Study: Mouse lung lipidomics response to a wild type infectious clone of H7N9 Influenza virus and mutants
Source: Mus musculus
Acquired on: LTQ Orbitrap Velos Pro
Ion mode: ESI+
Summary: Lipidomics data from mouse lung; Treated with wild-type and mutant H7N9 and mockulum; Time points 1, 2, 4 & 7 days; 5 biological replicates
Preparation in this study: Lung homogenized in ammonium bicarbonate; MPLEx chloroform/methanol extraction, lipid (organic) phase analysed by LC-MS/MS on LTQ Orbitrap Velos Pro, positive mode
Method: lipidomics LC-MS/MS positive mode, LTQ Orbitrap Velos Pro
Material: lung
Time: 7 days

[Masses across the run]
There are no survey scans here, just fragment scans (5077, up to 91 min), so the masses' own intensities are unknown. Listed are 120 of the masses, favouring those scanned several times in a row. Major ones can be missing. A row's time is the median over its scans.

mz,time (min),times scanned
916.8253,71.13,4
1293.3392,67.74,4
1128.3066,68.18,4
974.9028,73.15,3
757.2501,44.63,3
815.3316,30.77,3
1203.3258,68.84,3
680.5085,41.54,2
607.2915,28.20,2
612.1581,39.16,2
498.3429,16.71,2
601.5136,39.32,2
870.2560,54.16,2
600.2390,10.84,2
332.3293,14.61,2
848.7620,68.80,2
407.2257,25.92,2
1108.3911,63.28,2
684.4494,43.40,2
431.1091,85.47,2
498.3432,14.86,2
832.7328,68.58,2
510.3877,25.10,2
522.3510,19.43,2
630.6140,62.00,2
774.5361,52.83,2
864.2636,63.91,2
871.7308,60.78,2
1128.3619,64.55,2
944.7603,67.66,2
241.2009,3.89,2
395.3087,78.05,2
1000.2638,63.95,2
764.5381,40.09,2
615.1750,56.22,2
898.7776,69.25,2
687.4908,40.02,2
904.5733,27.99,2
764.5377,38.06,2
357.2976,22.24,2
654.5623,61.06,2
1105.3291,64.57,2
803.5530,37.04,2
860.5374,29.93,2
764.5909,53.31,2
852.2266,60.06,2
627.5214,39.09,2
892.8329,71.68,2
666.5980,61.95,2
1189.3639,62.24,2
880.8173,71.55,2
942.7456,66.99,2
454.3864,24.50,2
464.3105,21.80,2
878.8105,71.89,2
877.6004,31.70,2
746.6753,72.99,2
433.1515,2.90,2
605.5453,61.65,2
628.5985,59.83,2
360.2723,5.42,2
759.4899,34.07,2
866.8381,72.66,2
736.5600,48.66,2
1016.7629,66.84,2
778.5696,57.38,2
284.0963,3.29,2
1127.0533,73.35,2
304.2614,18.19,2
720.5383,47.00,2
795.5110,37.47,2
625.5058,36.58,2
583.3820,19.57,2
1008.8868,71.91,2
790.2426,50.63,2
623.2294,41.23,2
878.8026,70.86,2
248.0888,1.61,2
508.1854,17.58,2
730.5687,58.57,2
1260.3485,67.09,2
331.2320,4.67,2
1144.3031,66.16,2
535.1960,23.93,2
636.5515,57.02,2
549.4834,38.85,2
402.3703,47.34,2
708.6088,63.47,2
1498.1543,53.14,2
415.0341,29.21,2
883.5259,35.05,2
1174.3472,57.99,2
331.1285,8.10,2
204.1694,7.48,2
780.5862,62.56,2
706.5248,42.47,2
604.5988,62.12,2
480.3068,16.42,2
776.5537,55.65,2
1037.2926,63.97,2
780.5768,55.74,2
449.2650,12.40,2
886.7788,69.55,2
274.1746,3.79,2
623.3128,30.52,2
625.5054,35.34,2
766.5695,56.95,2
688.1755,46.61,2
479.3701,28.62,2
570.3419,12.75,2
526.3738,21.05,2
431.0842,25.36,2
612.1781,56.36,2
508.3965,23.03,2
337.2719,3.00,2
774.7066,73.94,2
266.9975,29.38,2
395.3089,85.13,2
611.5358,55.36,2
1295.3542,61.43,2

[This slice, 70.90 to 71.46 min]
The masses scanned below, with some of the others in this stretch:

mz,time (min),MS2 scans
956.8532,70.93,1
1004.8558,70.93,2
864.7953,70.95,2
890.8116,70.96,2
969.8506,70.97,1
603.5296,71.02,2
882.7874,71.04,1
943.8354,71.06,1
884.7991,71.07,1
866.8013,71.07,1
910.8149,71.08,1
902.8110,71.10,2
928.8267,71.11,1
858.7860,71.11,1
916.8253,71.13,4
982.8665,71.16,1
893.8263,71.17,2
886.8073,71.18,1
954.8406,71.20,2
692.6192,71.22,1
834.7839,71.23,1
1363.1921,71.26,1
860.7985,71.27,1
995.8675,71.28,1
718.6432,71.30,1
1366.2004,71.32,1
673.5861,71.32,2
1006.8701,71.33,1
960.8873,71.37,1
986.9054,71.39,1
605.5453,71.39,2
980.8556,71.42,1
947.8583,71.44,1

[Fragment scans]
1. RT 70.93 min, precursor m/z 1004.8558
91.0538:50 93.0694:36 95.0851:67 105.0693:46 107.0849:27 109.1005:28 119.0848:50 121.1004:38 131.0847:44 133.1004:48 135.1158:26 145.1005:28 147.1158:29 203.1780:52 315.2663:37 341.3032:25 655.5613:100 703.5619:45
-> Lipid: TG 62:8 (C65H110O6, [M+NH4]+).
Peak assignments: 91.0538 C7H7+; 93.0694 C7H9+; 95.0851 C7H11+; 105.0693 C8H9+; 107.0849 C8H11+; 109.1005 C8H13+; 119.0848 C9H11+; 121.1004 C9H13+; 131.0847 C10H11+; 133.1004 C10H13+; 135.1158 C10H15+; 145.1005 C11H13+; 147.1158 C11H15+; 203.1780 C15H23+; 315.2663 C22H35O+; 341.3032 C21H41O3+; 655.5613 C43H75O4+; 703.5619 C47H75O4+

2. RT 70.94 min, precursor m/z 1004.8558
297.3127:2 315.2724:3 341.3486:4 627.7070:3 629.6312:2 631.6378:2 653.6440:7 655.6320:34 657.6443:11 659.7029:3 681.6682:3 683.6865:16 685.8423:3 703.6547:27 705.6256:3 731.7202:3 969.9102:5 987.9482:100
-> Ion formula probably C65H114NO6+. Some main peaks are unassigned, so the spectrum may be mixed.

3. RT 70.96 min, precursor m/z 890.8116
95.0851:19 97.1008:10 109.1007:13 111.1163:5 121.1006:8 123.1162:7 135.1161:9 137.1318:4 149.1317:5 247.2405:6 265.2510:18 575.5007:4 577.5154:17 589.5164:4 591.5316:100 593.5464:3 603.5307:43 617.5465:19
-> Level 3: TG 53:2 | C56H104O6 | [M+NH4]+.
Peak assignments: 95.0851 C7H11+; 97.1008 C7H13+; 109.1007 C8H13+; 111.1163 C8H15+; 121.1006 C9H13+; 123.1162 C9H15+; 135.1161 C10H15+; 149.1317 C11H17+; 247.2405 C18H31+; 265.2510 C18H33O+; 575.5007 C37H67O4+; 577.5154 C37H69O4+; 591.5316 C38H71O4+; 603.5307 C39H71O4+; 617.5465 C40H73O4+

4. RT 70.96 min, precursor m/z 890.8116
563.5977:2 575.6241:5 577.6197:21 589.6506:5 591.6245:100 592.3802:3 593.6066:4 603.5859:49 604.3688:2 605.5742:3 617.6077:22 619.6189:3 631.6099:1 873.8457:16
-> The ion is C56H108NO6+. This scan alone may not settle the call.

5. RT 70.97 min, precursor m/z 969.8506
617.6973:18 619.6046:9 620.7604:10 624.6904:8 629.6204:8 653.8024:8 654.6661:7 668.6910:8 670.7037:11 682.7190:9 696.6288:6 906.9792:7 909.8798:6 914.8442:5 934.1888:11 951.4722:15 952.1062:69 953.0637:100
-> Ion formula probably C61H113N2O6+. Another ion of the same compound would help confirm this. Some main peaks are unassigned, so the spectrum may be mixed.

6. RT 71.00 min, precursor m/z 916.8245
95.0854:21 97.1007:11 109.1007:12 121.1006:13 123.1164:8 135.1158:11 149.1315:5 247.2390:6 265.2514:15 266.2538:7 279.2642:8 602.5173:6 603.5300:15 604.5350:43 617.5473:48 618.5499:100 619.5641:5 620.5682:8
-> [M+NH4]+ of TG 55:3, C58H106O6 (rule-based lipid annotation). Sum composition; the individual chains are not resolved.
Peak assignments: 95.0854 C7H11+; 97.1007 C7H13+; 109.1007 C8H13+; 121.1006 C9H13+; 123.1164 C9H15+; 135.1158 C10H15+; 149.1315 C11H17+; 265.2514 C18H33O+; 603.5300 C39H71O4+; 617.5473 C40H73O4+; 619.5641 C40H75O4+

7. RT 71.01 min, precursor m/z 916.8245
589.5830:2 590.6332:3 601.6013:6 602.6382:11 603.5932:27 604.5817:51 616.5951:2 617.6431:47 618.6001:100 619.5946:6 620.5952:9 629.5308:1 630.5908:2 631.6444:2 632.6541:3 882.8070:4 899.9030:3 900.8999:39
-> The ion is C58H110NO6+. This scan alone may not settle the call.

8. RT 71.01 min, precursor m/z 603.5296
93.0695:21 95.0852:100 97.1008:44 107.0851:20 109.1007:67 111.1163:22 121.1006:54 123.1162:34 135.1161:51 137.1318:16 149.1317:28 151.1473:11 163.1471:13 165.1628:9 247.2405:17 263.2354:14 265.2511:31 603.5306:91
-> The ion is C39H71O4+. Likely class: Glycerolipids.
Peak assignments: 93.0695 C7H9+; 95.0852 C7H11+; 97.1008 C7H13+; 107.0851 C8H11+; 109.1007 C8H13+; 111.1163 C8H15+; 121.1006 C9H13+; 123.1162 C9H15+; 135.1161 C10H15+; 137.1318 C10H17+; 149.1317 C11H17+; 151.1473 C11H19+; 163.1471 C12H19+; 165.1628 C12H21+; 247.2405 C18H31+; 263.2354 C18H31O+; 265.2511 C18H33O+; 603.5306 C39H71O4+ precursor

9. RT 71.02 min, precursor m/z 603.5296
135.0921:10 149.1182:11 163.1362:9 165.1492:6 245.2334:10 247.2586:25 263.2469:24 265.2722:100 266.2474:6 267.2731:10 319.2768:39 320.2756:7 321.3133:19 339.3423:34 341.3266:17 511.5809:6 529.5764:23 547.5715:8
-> The ion is C39H71O4+. This scan alone may not settle the call. Some main peaks are unassigned, so the spectrum may be mixed.

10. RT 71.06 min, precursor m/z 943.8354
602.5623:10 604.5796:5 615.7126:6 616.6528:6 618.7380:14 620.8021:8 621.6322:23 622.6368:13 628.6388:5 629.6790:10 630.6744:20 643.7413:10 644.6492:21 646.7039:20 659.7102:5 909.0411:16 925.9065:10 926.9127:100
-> The ion is C59H111N2O6+. Another ion of the same compound would help confirm this.

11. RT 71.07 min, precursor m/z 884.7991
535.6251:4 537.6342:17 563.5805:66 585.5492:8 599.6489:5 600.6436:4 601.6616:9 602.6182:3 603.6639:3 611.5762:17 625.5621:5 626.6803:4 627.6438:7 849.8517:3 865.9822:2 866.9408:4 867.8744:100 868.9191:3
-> Ion formula probably C57H106NO5+. This scan alone may not settle the call.

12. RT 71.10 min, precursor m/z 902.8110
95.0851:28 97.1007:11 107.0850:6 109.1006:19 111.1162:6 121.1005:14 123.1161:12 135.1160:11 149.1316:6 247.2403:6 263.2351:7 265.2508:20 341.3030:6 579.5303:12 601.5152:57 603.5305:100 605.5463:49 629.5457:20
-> Level 3: TG 54:3 | C57H104O6 | [M+NH4]+.
Peak assignments: 95.0851 C7H11+; 97.1007 C7H13+; 107.0850 C8H11+; 109.1006 C8H13+; 111.1162 C8H15+; 121.1005 C9H13+; 123.1161 C9H15+; 135.1160 C10H15+; 149.1316 C11H17+; 247.2403 C18H31+; 263.2351 C18H31O+; 265.2508 C18H33O+; 341.3030 C21H41O3+; 579.5303 C37H71O4+; 601.5152 C39H69O4+; 603.5305 C39H71O4+; 605.5463 C39H73O4+; 629.5457 C41H73O4+

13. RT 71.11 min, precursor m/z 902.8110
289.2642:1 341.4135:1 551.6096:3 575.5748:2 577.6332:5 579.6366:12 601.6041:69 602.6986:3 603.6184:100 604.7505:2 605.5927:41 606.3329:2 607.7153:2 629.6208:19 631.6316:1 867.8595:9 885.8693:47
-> The ion is C57H108NO6+.

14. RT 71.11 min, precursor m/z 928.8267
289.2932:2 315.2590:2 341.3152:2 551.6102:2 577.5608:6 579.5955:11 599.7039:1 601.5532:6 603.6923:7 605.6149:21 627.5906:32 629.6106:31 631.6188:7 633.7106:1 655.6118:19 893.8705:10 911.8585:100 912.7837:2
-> The ion is C59H110NO6+. This scan alone may not settle the call.

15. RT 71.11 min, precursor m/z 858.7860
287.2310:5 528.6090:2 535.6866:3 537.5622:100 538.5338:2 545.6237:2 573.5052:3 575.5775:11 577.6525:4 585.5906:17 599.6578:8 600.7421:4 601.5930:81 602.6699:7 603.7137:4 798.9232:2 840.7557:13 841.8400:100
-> Ion formula probably C55H104NO5+. Another ion of the same compound would help confirm this.

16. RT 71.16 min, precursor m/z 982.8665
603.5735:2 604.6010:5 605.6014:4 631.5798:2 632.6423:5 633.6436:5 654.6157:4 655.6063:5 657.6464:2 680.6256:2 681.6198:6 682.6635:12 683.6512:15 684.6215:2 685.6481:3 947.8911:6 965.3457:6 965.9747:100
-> Ion formula probably C63H114NO6+. What was isolated is the M+2 isotope of that ion.

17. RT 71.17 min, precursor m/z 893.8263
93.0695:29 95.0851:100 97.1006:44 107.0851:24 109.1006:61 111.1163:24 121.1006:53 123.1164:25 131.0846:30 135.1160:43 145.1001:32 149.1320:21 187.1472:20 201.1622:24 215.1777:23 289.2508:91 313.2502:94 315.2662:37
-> Ion formula probably C55H109N2O6+. Another ion of the same compound would help confirm this.
Peak assignments: 93.0695 C7H9+; 95.0851 C7H11+; 97.1006 C7H13+; 107.0851 C8H11+; 109.1006 C8H13+; 111.1163 C8H15+; 121.1006 C9H13+; 123.1164 C9H15+; 131.0846 C10H11+; 135.1160 C10H15+; 145.1001 C11H13+; 149.1320 C11H17+; 187.1472 C14H19+; 201.1622 C15H21+; 215.1777 C16H23+; 289.2508 C20H33O+; 313.2502 C22H33O+; 315.2662 C22H35O+

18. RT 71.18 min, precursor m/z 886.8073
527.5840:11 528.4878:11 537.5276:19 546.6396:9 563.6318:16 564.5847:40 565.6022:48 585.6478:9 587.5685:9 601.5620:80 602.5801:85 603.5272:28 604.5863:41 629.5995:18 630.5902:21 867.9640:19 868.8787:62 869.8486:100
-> Ion formula probably C57H106NO5+. What was isolated is the M+2 isotope of that ion.

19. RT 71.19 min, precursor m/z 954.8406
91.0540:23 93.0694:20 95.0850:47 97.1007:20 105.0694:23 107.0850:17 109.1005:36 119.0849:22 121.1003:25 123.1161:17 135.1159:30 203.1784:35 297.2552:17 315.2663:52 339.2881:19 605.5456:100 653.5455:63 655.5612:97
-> Lipid: TG 58:5 (C61H108O6, [M+NH4]+).
Peak assignments: 91.0540 C7H7+; 93.0694 C7H9+; 95.0850 C7H11+; 97.1007 C7H13+; 105.0694 C8H9+; 107.0850 C8H11+; 109.1005 C8H13+; 119.0849 C9H11+; 121.1003 C9H13+; 123.1161 C9H15+; 135.1159 C10H15+; 203.1784 C15H23+; 297.2552 C22H33+; 315.2663 C22H35O+; 339.2881 C21H39O3+; 605.5456 C39H73O4+; 653.5455 C43H73O4+; 655.5612 C43H75O4+

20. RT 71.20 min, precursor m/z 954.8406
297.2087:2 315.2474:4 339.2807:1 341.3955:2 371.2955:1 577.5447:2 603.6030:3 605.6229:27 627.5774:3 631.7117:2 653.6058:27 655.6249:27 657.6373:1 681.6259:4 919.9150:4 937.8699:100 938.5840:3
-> The ion is C61H112NO6+. This scan alone may not settle the call. Some main peaks are unassigned, so the spectrum may be mixed.

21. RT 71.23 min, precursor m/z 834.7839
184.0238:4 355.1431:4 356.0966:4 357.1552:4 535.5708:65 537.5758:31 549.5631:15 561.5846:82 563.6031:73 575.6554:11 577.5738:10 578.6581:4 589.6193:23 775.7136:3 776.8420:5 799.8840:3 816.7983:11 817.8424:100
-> Ion formula probably C53H104NO5+. This scan alone may not settle the call.

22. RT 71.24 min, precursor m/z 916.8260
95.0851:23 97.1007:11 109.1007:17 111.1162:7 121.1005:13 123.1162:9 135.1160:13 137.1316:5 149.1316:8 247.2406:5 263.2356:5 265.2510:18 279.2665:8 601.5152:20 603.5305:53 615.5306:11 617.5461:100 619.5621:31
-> Level 3: TG 55:3 | C58H106O6 | [M+NH4]+.
Peak assignments: 95.0851 C7H11+; 97.1007 C7H13+; 109.1007 C8H13+; 111.1162 C8H15+; 121.1005 C9H13+; 123.1162 C9H15+; 135.1160 C10H15+; 137.1316 C10H17+; 149.1316 C11H17+; 247.2406 C18H31+; 263.2356 C18H31O+; 265.2510 C18H33O+; 279.2665 C19H35O+; 601.5152 C39H69O4+; 603.5305 C39H71O4+; 615.5306 C40H71O4+; 617.5461 C40H73O4+; 619.5621 C40H75O4+

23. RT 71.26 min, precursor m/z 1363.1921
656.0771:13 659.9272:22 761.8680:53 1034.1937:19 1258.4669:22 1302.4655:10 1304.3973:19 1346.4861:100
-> Ion formula probably C94H156NO4+. Another ion of the same compound would help confirm this. Some main peaks are unassigned, so the spectrum may be mixed.

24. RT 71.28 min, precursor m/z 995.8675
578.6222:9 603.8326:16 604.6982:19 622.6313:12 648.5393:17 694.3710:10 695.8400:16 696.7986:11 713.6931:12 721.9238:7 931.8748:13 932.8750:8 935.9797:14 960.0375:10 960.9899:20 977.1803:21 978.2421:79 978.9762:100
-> Ion formula probably C63H115N2O6+. Another ion of the same compound would help confirm this.

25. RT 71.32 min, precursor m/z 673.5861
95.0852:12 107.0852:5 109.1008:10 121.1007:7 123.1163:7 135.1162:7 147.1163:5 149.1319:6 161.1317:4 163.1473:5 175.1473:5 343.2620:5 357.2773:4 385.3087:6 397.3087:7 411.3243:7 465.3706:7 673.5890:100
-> Ion formula probably C47H77O2+.
Peak assignments: 95.0852 C7H11+; 107.0852 C8H11+; 109.1008 C8H13+; 121.1007 C9H13+; 123.1163 C9H15+; 135.1162 C10H15+; 147.1163 C11H15+; 149.1319 C11H17+; 161.1317 C12H17+; 163.1473 C12H19+; 175.1473 C13H19+; 343.2620 C23H35O2+; 357.2773 C24H37O2+; 385.3087 C26H41O2+; 397.3087 C27H41O2+; 411.3243 C28H43O2+; 465.3706 C32H49O2+; 673.5890 C47H77O2+ precursor

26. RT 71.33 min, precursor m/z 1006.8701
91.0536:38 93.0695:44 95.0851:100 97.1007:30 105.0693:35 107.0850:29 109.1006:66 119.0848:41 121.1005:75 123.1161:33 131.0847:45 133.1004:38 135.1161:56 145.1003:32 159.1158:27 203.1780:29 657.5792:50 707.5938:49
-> [M+NH4]+ of TG 62:7, C65H112O6 (rule-based lipid annotation). Sum composition; the individual chains are not resolved.
Peak assignments: 91.0536 C7H7+; 93.0695 C7H9+; 95.0851 C7H11+; 97.1007 C7H13+; 105.0693 C8H9+; 107.0850 C8H11+; 109.1006 C8H13+; 119.0848 C9H11+; 121.1005 C9H13+; 123.1161 C9H15+; 131.0847 C10H11+; 133.1004 C10H13+; 135.1161 C10H15+; 145.1003 C11H13+; 159.1158 C12H15+; 203.1780 C15H23+; 657.5792 C43H77O4+; 707.5938 C47H79O4+

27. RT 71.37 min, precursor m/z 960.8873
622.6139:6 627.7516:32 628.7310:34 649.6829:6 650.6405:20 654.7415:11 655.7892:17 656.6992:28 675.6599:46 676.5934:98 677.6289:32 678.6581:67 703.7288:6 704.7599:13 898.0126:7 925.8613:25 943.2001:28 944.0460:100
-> Ion formula probably C61H118NO6+.

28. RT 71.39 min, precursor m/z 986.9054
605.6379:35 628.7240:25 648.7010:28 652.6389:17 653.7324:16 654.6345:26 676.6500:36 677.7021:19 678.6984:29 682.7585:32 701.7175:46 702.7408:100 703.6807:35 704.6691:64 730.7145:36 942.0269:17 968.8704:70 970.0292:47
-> Ion formula probably C63H120NO6+.

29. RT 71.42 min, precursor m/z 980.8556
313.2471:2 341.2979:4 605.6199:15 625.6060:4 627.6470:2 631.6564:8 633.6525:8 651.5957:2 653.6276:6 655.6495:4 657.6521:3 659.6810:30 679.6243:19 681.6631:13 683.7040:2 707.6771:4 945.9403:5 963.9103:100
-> Ion formula probably C63H114NO6+. Some main peaks are unassigned, so the spectrum may be mixed.

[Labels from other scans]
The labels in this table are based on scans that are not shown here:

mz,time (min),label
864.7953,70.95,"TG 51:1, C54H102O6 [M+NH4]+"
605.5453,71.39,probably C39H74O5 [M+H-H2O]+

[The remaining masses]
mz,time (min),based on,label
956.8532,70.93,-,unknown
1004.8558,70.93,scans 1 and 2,"TG 62:8, C65H110O6 [M+NH4]+"
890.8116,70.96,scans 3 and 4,"TG 53:2, C56H104O6 [M+NH4]+"
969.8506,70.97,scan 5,tentatively C61H113N2O6+ (the spectrum may be mixed)
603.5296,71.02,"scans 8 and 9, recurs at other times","C39H71O4+ (perhaps background, or a peak's tail)"
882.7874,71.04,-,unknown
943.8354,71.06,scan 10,probably C59H111N2O6+
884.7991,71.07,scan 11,tentatively C57H106NO5+
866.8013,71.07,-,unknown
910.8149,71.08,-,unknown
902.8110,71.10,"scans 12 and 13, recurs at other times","TG 54:3, C57H104O6 [M+NH4]+ (perhaps background, or a peak's tail)"
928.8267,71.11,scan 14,probably C59H110NO6+
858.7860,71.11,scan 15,tentatively C55H104NO5+
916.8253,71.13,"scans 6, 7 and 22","TG 55:3, C58H106O6 [M+NH4]+"
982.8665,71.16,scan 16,perhaps an isotope peak of C63H114NO6+
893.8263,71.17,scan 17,tentatively C55H109N2O6+
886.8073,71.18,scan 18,perhaps an isotope peak of C57H106NO5+
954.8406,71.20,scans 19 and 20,"TG 58:5, C61H108O6 [M+NH4]+"
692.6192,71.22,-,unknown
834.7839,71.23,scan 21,tentatively C53H104NO5+
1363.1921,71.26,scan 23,tentatively C94H156NO4+ (the spectrum may be mixed)
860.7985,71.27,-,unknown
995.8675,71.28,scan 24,tentatively C63H115N2O6+
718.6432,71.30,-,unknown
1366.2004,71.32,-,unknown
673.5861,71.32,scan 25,tentatively C47H77O2+
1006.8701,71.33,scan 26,"TG 62:7, C65H112O6 [M+NH4]+"
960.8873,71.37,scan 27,tentatively C61H118NO6+
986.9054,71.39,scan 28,tentatively C63H120NO6+
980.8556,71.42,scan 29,tentatively C63H114NO6+ (the spectrum may be mixed)
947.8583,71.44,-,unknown